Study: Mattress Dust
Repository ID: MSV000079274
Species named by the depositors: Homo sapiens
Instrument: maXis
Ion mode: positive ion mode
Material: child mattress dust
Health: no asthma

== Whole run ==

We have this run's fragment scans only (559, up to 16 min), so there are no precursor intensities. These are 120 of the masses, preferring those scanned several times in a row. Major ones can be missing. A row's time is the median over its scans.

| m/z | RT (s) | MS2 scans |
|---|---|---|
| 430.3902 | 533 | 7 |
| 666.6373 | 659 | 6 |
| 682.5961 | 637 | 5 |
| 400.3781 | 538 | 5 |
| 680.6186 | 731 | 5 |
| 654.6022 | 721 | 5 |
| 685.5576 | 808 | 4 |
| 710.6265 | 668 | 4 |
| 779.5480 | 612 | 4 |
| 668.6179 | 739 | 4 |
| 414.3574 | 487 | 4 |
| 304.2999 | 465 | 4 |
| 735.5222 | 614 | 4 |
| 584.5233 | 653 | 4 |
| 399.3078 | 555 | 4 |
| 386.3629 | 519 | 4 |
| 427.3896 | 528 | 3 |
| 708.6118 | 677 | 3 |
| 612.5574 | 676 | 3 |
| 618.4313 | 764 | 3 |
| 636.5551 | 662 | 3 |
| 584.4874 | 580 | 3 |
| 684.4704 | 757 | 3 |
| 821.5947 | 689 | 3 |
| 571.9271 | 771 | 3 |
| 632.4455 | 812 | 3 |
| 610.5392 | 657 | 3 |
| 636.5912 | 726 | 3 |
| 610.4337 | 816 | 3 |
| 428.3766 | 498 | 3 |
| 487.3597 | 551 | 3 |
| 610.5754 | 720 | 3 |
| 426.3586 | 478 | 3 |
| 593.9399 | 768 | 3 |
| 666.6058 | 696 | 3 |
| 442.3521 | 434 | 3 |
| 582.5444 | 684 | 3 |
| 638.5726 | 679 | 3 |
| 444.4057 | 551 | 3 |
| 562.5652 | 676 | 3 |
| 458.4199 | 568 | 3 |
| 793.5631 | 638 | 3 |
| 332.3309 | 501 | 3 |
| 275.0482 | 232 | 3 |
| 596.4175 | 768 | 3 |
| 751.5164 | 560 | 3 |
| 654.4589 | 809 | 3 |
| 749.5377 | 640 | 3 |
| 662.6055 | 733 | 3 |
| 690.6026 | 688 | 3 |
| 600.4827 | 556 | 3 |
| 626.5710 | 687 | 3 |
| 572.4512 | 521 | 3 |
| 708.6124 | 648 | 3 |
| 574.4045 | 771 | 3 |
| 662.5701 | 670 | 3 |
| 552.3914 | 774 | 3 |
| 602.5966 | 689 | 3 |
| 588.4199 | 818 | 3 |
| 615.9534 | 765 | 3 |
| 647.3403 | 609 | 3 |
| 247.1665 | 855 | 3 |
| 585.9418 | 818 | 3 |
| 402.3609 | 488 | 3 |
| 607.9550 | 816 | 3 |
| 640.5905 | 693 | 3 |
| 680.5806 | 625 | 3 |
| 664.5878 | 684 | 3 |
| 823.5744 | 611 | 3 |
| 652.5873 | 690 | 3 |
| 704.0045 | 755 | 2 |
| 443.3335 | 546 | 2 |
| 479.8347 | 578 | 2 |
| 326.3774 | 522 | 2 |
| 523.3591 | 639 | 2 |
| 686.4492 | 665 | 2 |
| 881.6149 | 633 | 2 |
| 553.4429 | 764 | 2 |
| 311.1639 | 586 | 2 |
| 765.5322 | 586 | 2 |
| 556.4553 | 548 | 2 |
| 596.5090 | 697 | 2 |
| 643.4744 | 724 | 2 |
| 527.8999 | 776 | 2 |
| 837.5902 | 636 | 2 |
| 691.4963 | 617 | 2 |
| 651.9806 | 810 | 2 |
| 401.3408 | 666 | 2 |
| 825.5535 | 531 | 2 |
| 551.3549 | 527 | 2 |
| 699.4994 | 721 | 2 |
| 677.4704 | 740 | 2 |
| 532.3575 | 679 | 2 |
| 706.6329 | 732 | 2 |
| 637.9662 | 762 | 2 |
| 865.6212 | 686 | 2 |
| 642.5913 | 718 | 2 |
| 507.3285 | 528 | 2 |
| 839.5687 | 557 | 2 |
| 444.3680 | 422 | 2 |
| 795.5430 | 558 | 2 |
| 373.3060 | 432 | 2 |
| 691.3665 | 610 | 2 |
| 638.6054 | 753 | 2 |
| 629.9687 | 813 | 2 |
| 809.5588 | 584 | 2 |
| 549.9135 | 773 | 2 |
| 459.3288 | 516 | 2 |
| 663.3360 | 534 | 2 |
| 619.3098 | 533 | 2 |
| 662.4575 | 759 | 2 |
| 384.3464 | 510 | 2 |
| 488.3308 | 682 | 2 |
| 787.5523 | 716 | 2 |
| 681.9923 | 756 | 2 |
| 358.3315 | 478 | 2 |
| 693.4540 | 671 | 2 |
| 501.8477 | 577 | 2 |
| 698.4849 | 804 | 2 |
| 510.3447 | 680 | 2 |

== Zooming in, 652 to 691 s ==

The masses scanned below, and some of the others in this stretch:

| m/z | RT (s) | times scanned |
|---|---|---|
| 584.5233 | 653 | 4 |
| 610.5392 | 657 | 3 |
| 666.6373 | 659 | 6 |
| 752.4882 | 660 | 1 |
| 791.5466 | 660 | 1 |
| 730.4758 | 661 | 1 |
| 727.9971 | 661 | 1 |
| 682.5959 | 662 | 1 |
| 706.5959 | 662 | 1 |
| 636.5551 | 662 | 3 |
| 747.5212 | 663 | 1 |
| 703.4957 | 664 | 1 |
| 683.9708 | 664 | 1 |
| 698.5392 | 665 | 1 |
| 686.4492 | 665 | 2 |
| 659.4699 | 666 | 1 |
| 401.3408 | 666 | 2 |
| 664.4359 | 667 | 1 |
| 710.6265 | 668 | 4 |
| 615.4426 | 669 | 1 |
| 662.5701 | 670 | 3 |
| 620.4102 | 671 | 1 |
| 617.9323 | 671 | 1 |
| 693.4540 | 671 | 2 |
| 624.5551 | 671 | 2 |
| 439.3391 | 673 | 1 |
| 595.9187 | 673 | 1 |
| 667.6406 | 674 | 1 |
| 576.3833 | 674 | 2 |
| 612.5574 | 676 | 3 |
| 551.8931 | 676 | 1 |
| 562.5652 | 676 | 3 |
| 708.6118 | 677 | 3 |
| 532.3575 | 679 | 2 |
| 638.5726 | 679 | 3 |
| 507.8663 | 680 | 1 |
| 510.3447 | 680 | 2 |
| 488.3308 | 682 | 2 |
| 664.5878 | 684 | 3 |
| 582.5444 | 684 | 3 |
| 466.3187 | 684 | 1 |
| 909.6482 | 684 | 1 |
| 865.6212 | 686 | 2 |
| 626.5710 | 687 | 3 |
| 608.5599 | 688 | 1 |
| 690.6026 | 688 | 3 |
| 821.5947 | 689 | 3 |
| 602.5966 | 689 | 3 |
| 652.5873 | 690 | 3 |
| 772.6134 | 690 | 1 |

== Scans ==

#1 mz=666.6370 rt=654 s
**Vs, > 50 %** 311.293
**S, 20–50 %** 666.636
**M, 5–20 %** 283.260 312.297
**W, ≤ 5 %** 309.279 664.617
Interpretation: Best ion formula, uncertain: C42H84NO4+.
Peak formulas, by exact mass: 309.279 C20H37O2+; 311.293 C20H39O2+; 666.636 C42H84NO4+ (precursor)

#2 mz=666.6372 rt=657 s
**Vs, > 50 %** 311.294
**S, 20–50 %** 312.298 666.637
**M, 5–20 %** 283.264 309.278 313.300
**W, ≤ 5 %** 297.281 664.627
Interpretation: Best ion formula, uncertain: C42H84NO4+.
Peak formulas, by exact mass: 283.264 C18H35O2+; 309.278 C20H37O2+; 311.294 C20H39O2+; 666.637 C42H84NO4+ (precursor)

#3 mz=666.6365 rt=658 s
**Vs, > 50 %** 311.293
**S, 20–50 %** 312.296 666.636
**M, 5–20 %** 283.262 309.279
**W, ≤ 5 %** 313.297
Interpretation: Best ion formula, uncertain: C42H84NO4+.
Peak formulas, by exact mass: 283.262 C18H35O2+; 309.279 C20H37O2+; 311.293 C20H39O2+; 666.636 C42H84NO4+ (precursor)

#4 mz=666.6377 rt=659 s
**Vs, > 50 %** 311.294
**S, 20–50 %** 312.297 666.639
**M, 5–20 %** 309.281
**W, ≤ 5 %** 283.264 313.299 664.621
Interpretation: Best ion formula, uncertain: C42H84NO4+.
Peak formulas, by exact mass: 283.264 C18H35O2+; 309.281 C20H37O2+; 311.294 C20H39O2+; 666.639 C42H84NO4+ (precursor)

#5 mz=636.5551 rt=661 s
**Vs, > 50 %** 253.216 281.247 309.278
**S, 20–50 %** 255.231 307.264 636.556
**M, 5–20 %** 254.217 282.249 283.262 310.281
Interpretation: Best ion formula, uncertain: C39H74NO5+.
Peak formulas, by exact mass: 253.216 C16H29O2+; 255.231 C16H31O2+; 281.247 C18H33O2+; 283.262 C18H35O2+; 307.264 C20H35O2+; 309.278 C20H37O2+; 636.556 C39H74NO5+ (precursor)

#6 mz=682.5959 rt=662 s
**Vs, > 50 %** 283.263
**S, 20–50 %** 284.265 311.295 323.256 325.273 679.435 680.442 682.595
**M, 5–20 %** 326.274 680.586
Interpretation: Best ion formula, uncertain: C41H80NO6+.
Peak formulas, by exact mass: 283.263 C18H35O2+; 311.295 C20H39O2+; 323.256 C20H35O3+; 325.273 C20H37O3+; 682.595 C41H80NO6+ (precursor)

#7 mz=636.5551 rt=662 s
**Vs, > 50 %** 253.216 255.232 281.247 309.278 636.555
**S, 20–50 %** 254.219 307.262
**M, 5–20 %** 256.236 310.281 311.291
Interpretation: Best ion formula, uncertain: C39H74NO5+.
Peak formulas, by exact mass: 253.216 C16H29O2+; 255.232 C16H31O2+; 281.247 C18H33O2+; 307.262 C20H35O2+; 309.278 C20H37O2+; 311.291 C20H39O2+; 636.555 C39H74NO5+ (precursor)

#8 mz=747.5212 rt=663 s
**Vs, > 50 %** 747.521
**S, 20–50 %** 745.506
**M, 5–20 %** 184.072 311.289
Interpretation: Best ion formula, uncertain: C38H76NaO12+. This ion alone may not settle the call.

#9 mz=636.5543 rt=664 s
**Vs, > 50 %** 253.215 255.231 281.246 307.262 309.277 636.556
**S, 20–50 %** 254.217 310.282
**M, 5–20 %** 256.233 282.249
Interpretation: Best ion formula, uncertain: C39H74NO5+.
Peak formulas, by exact mass: 253.215 C16H29O2+; 255.231 C16H31O2+; 281.246 C18H33O2+; 307.262 C20H35O2+; 309.277 C20H37O2+; 636.556 C39H74NO5+ (precursor)

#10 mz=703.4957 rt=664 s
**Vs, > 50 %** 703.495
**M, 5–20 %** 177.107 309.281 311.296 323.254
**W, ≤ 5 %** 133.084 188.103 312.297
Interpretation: Tentatively CCCCCCCCCCCCCCCCCC(=O)OCCOCCOCCOCCOCCOCCOCCOCCOCCO or a related isomer (C36H72O11, [M+Na]+). Class: Fatty Acyls. This ion alone may not settle the call.
Peak formulas, by exact mass: 133.084 C6H13O3+; 309.281 C20H37O2+; 311.296 C20H39O2+; 323.254 C18H36NaO3+; 703.495 C36H72NaO11+ (precursor)

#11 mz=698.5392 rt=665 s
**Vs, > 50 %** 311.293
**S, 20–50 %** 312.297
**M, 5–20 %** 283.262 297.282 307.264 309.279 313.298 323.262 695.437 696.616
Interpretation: Elutes with scan 10, and together they fit one molecule, C36H72O11, as [M+Na]+ there and [M+NH4]+ here. Tentatively CCCCCCCCCCCCCCCCCC(=O)OCCOCCOCCOCCOCCOCCOCCOCCOCCO or a related isomer (C36H72O11, [M+NH4]+). Class: Fatty Acyls.
Peak formulas, by exact mass: 283.262 C18H35O2+; 297.282 C19H37O2+; 307.264 C20H35O2+; 309.279 C20H37O2+; 311.293 C20H39O2+

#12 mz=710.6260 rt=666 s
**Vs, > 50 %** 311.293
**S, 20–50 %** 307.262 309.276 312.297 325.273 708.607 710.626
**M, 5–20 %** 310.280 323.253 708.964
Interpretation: Best ion formula, uncertain: C43H84NO6+.
Peak formulas, by exact mass: 307.262 C20H35O2+; 309.276 C20H37O2+; 311.293 C20H39O2+; 325.273 C20H37O3+; 710.626 C43H84NO6+ (precursor)

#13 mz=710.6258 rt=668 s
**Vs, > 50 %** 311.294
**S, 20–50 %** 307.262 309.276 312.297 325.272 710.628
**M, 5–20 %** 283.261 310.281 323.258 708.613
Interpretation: Best ion formula, uncertain: C43H84NO6+.
Peak formulas, by exact mass: 283.261 C18H35O2+; 307.262 C20H35O2+; 309.276 C20H37O2+; 311.294 C20H39O2+; 323.258 C20H35O3+; 325.272 C20H37O3+; 710.628 C43H84NO6+ (precursor)

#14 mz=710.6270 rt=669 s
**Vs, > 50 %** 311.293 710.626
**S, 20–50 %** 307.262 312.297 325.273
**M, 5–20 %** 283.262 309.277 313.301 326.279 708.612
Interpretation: Best ion formula, uncertain: C43H84NO6+.
Peak formulas, by exact mass: 283.262 C18H35O2+; 307.262 C20H35O2+; 309.277 C20H37O2+; 311.293 C20H39O2+; 325.273 C20H37O3+; 710.626 C43H84NO6+ (precursor)

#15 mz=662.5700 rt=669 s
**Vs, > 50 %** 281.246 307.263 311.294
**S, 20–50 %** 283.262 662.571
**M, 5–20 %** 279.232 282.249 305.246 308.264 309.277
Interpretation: Best ion formula, uncertain: C39H77NNaO5+. This ion alone may not settle the call.
Peak formulas, by exact mass: 283.262 C18H35O2+; 311.294 C20H39O2+; 662.571 C39H77NNaO5+ (precursor)

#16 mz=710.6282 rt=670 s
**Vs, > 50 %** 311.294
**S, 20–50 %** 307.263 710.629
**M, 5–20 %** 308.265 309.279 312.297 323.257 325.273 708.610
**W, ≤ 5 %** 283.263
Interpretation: Best ion formula, uncertain: C43H84NO6+.
Peak formulas, by exact mass: 283.263 C18H35O2+; 307.263 C20H35O2+; 309.279 C20H37O2+; 311.294 C20H39O2+; 323.257 C20H35O3+; 325.273 C20H37O3+; 710.629 C43H84NO6+ (precursor)

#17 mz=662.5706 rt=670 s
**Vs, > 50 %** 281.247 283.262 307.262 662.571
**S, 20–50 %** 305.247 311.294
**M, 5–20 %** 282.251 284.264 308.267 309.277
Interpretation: Best ion formula, uncertain: C41H76NO5+.
Peak formulas, by exact mass: 281.247 C18H33O2+; 283.262 C18H35O2+; 305.247 C20H33O2+; 307.262 C20H35O2+; 309.277 C20H37O2+; 311.294 C20H39O2+; 662.571 C41H76NO5+ (precursor)

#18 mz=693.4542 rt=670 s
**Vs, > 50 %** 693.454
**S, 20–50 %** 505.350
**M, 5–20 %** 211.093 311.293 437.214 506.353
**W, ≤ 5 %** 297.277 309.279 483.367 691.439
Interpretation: Best ion formula, uncertain: C37H66NaO10+.
Peak formulas, by exact mass: 211.093 C9H16NaO4+; 297.277 C19H37O2+; 311.293 C20H39O2+; 437.214 C21H34NaO8+; 693.454 C37H66NaO10+ (precursor)

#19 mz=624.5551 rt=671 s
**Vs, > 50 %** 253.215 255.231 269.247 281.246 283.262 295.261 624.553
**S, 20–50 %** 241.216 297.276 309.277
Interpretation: Best ion formula, uncertain: C38H74NO5+.
Peak formulas, by exact mass: 241.216 C15H29O2+; 253.215 C16H29O2+; 255.231 C16H31O2+; 269.247 C17H33O2+; 281.246 C18H33O2+; 283.262 C18H35O2+; 295.261 C19H35O2+; 297.276 C19H37O2+; 309.277 C20H37O2+; 624.553 C38H74NO5+ (precursor)

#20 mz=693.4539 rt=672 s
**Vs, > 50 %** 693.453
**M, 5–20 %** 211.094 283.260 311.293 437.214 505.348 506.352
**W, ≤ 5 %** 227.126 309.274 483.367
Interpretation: Best ion formula, uncertain: C37H66NaO10+.
Peak formulas, by exact mass: 309.274 C18H38NaO2+; 311.293 C20H39O2+; 437.214 C21H34NaO8+; 693.453 C37H66NaO10+ (precursor)

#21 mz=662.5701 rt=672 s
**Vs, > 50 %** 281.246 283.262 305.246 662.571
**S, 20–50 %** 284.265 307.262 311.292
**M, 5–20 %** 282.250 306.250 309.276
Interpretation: Best ion formula, uncertain: C41H76NO5+.
Peak formulas, by exact mass: 281.246 C18H33O2+; 283.262 C18H35O2+; 305.246 C20H33O2+; 307.262 C20H35O2+; 309.276 C20H37O2+; 311.292 C20H39O2+; 662.571 C41H76NO5+ (precursor)

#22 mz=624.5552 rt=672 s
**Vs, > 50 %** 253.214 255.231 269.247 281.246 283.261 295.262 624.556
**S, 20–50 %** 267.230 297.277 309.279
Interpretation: Best ion formula, uncertain: C38H74NO5+.
Peak formulas, by exact mass: 253.214 C16H29O2+; 255.231 C16H31O2+; 267.230 C17H31O2+; 269.247 C17H33O2+; 281.246 C18H33O2+; 283.261 C18H35O2+; 295.262 C19H35O2+; 297.277 C19H37O2+; 309.279 C20H37O2+; 624.556 C38H74NO5+ (precursor)

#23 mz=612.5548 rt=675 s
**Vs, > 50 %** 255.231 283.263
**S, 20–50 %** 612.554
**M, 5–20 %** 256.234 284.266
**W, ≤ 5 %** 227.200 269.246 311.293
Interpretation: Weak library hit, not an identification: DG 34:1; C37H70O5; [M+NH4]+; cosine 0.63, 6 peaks.

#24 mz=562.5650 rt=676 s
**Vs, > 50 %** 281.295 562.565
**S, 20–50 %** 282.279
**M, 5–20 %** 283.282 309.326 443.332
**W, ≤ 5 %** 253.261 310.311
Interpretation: Tentative formulas, best first: C36H72N3O+, score 0.08.

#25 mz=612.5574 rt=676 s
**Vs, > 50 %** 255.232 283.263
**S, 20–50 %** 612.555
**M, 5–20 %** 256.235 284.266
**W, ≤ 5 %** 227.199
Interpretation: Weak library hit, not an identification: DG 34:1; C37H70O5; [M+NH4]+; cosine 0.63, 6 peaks.

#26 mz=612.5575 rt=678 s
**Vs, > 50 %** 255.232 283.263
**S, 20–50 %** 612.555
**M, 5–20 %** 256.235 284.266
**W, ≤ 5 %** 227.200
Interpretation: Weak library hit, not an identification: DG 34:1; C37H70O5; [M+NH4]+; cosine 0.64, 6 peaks.

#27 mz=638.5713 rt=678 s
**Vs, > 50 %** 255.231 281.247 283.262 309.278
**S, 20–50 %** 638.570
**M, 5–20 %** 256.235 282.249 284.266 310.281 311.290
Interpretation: C39H76NO5+; most likely C39H76NO5 as [M]+. No structure assigned.
Candidates for C39H76NO5 [M]+, with the chance of each: CCCCCCCCC=CCCCCCCCC(=O)OCC[N+](C)(CCO)CCOC(=O)CCCCCCCCCCCCC (in silico), p=15%; not listed, p=85%
Peak formulas, by exact mass: 255.231 C16H31O2+; 281.247 C18H33O2+; 283.262 C18H35O2+; 309.278 C20H37O2+; 638.570 C39H76NO5+ (precursor)

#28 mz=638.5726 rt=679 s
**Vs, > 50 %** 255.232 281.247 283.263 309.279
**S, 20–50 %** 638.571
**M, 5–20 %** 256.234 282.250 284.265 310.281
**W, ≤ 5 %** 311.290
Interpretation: C39H76NO5+; most likely C39H76NO5 as [M]+. No structure assigned.
Candidates for C39H76NO5 [M]+, with the chance of each: CCCCCCCCC=CCCCCCCCC(=O)OCC[N+](C)(CCO)CCOC(=O)CCCCCCCCCCCCC (in silico), p=15%; not listed, p=85%
Peak formulas, by exact mass: 255.232 C16H31O2+; 281.247 C18H33O2+; 283.263 C18H35O2+; 309.279 C20H37O2+; 638.571 C39H76NO5+ (precursor)

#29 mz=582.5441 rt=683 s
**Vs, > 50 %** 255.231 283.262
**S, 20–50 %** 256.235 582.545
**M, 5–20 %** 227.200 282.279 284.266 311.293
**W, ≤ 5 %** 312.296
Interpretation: Best ion formula, uncertain: C36H72NO4+. Class: Fatty Acyls.
Peak formulas, by exact mass: 227.200 C14H27O2+; 255.231 C16H31O2+; 282.279 C18H36NO+; 283.262 C18H35O2+; 311.293 C20H39O2+; 582.545 C36H72NO4+ (precursor)

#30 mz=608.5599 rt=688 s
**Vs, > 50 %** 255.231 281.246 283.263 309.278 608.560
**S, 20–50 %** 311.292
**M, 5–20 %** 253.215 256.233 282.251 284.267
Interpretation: Best ion formula, uncertain: C38H74NO4+.
Candidates for C38H74NO4 [M]+, with the chance of each: CCCCCCCCC=CCCCCCCCC(=O)OCC[N+](C)(C)CCOC(=O)CCCCCCCCCCCCC (in silico), p=20%; not listed, p=80%
Peak formulas, by exact mass: 253.215 C16H29O2+; 255.231 C16H31O2+; 281.246 C18H33O2+; 283.263 C18H35O2+; 309.278 C20H37O2+; 311.292 C20H39O2+; 608.560 C38H74NO4+ (precursor)

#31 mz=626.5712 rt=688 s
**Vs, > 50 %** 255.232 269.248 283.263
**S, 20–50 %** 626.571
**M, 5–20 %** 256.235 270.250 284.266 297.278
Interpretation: Best ion formula, uncertain: C38H76NO5+. This ion alone may not settle the call.
Peak formulas, by exact mass: 255.232 C16H31O2+; 269.248 C17H33O2+; 283.263 C18H35O2+; 297.278 C19H37O2+; 626.571 C38H76NO5+ (precursor)

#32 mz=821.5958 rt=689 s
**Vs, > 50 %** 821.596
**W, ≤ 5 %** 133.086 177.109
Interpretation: Best ion formula, uncertain: C42H86NaO13+.
Candidates for C42H86O13 [M+Na]+, with the chance of each: CCCCCCCCCCCCCCCCCCOCCOCCOCCOCCOCCOCCOCCOCCOCCOCCOCCOCCO, p=23%; CCCCCCCCCCCCOCC(C)OCC(C)OCC(C)OCC(C)OCC(C)OCC(C)OCCOCCOCCOCCOCCOCCO, p=14%; not listed, p=63%
Peak formulas, by exact mass: 133.086 C6H13O3+; 821.596 C42H86NaO13+ (precursor)

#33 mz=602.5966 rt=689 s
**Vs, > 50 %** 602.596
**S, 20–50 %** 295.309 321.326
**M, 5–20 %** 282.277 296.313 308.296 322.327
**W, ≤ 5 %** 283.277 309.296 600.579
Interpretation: Best ion formula, uncertain: C39H76N3O+.
Candidates for C39H75N3O [M+H]+, with the chance of each: CCCCCCCCC=CCCCCCCCC(=O)NC(C)N1CCN=C1CCCCCCCCCCCCCCCC (in silico), p=19%; not listed, p=81%
Peak formulas, by exact mass: 282.277 C18H36NO+; 283.277 C17H35N2O+; 295.309 C19H39N2+; 308.296 C20H38NO+; 321.326 C21H41N2+; 602.596 C39H76N3O+ (precursor)

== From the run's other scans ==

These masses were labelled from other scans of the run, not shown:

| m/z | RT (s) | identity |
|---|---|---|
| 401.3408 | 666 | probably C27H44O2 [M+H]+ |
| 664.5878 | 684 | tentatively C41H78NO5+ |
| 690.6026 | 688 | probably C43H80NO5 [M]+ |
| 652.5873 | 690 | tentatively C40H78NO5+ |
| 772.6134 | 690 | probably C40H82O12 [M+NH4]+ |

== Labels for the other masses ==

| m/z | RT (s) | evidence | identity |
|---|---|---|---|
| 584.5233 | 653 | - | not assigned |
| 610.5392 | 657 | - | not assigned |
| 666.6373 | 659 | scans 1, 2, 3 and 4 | tentatively C42H84NO4+ |
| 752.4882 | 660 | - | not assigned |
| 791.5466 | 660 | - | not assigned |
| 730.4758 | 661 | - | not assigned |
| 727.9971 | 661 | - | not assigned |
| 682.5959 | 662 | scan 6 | tentatively C41H80NO6+ |
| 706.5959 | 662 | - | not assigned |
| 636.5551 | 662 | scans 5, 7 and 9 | tentatively C39H74NO5+ |
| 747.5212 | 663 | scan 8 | tentatively C38H76NaO12+ |
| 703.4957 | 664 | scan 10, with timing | probably [M+Na]+ of the molecule that gives 698.5392 (C36H72O11), usually a lab contaminant |
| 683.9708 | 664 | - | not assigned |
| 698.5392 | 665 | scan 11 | tentatively CCCCCCCCCCCCCCCCCC(=O)OCCOCCOCCOCCOCCOCCOCCOCCOCCO or an isomer, C36H72O11 [M+NH4]+, usually a lab contaminant |
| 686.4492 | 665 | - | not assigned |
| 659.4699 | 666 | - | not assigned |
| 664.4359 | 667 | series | probably a PEG-type polymer or detergent, in a series with steps of C2H4O |
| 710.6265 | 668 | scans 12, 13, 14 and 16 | tentatively C43H84NO6+ |
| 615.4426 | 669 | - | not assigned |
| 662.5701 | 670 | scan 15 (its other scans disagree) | tentatively C39H77NNaO5+ |
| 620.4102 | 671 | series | probably a PEG-type polymer or detergent, in a series with steps of C2H4O |
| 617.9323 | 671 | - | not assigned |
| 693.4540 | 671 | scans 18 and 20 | tentatively C37H66NaO10+ |
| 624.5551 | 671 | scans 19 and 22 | tentatively C38H74NO5+ |
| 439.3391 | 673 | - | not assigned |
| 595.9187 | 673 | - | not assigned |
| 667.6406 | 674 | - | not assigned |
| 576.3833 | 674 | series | probably a PEG-type polymer or detergent, in a series with steps of C2H4O |
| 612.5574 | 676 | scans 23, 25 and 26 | not assigned |
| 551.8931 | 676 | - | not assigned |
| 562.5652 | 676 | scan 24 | not assigned |
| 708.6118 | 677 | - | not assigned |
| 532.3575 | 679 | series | probably a PEG-type polymer or detergent, in a series with steps of C2H4O |
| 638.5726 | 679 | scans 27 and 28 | probably C39H76NO5 [M]+ |
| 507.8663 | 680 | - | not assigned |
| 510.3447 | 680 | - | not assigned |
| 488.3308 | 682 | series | probably a PEG-type polymer or detergent, in a series with steps of C2H4O |
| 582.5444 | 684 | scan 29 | tentatively C36H72NO4+ |
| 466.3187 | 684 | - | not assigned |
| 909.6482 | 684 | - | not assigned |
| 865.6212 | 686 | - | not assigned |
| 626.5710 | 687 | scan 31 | tentatively C38H76NO5+ |
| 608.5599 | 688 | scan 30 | tentatively C38H74NO4+ |
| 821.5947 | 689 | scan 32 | tentatively C42H86NaO13+ |
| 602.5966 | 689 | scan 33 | tentatively C39H76N3O+ |

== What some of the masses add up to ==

- At 665 s, 2 masses probably come from one molecule, tentatively CCCCCCCCCCCCCCCCCC(=O)OCCOCCOCCOCCOCCOCCOCCOCCOCCO or an isomer (C36H72O11), usually a lab contaminant: 698.5392 [M+NH4]+ and 703.4957 [M+Na]+.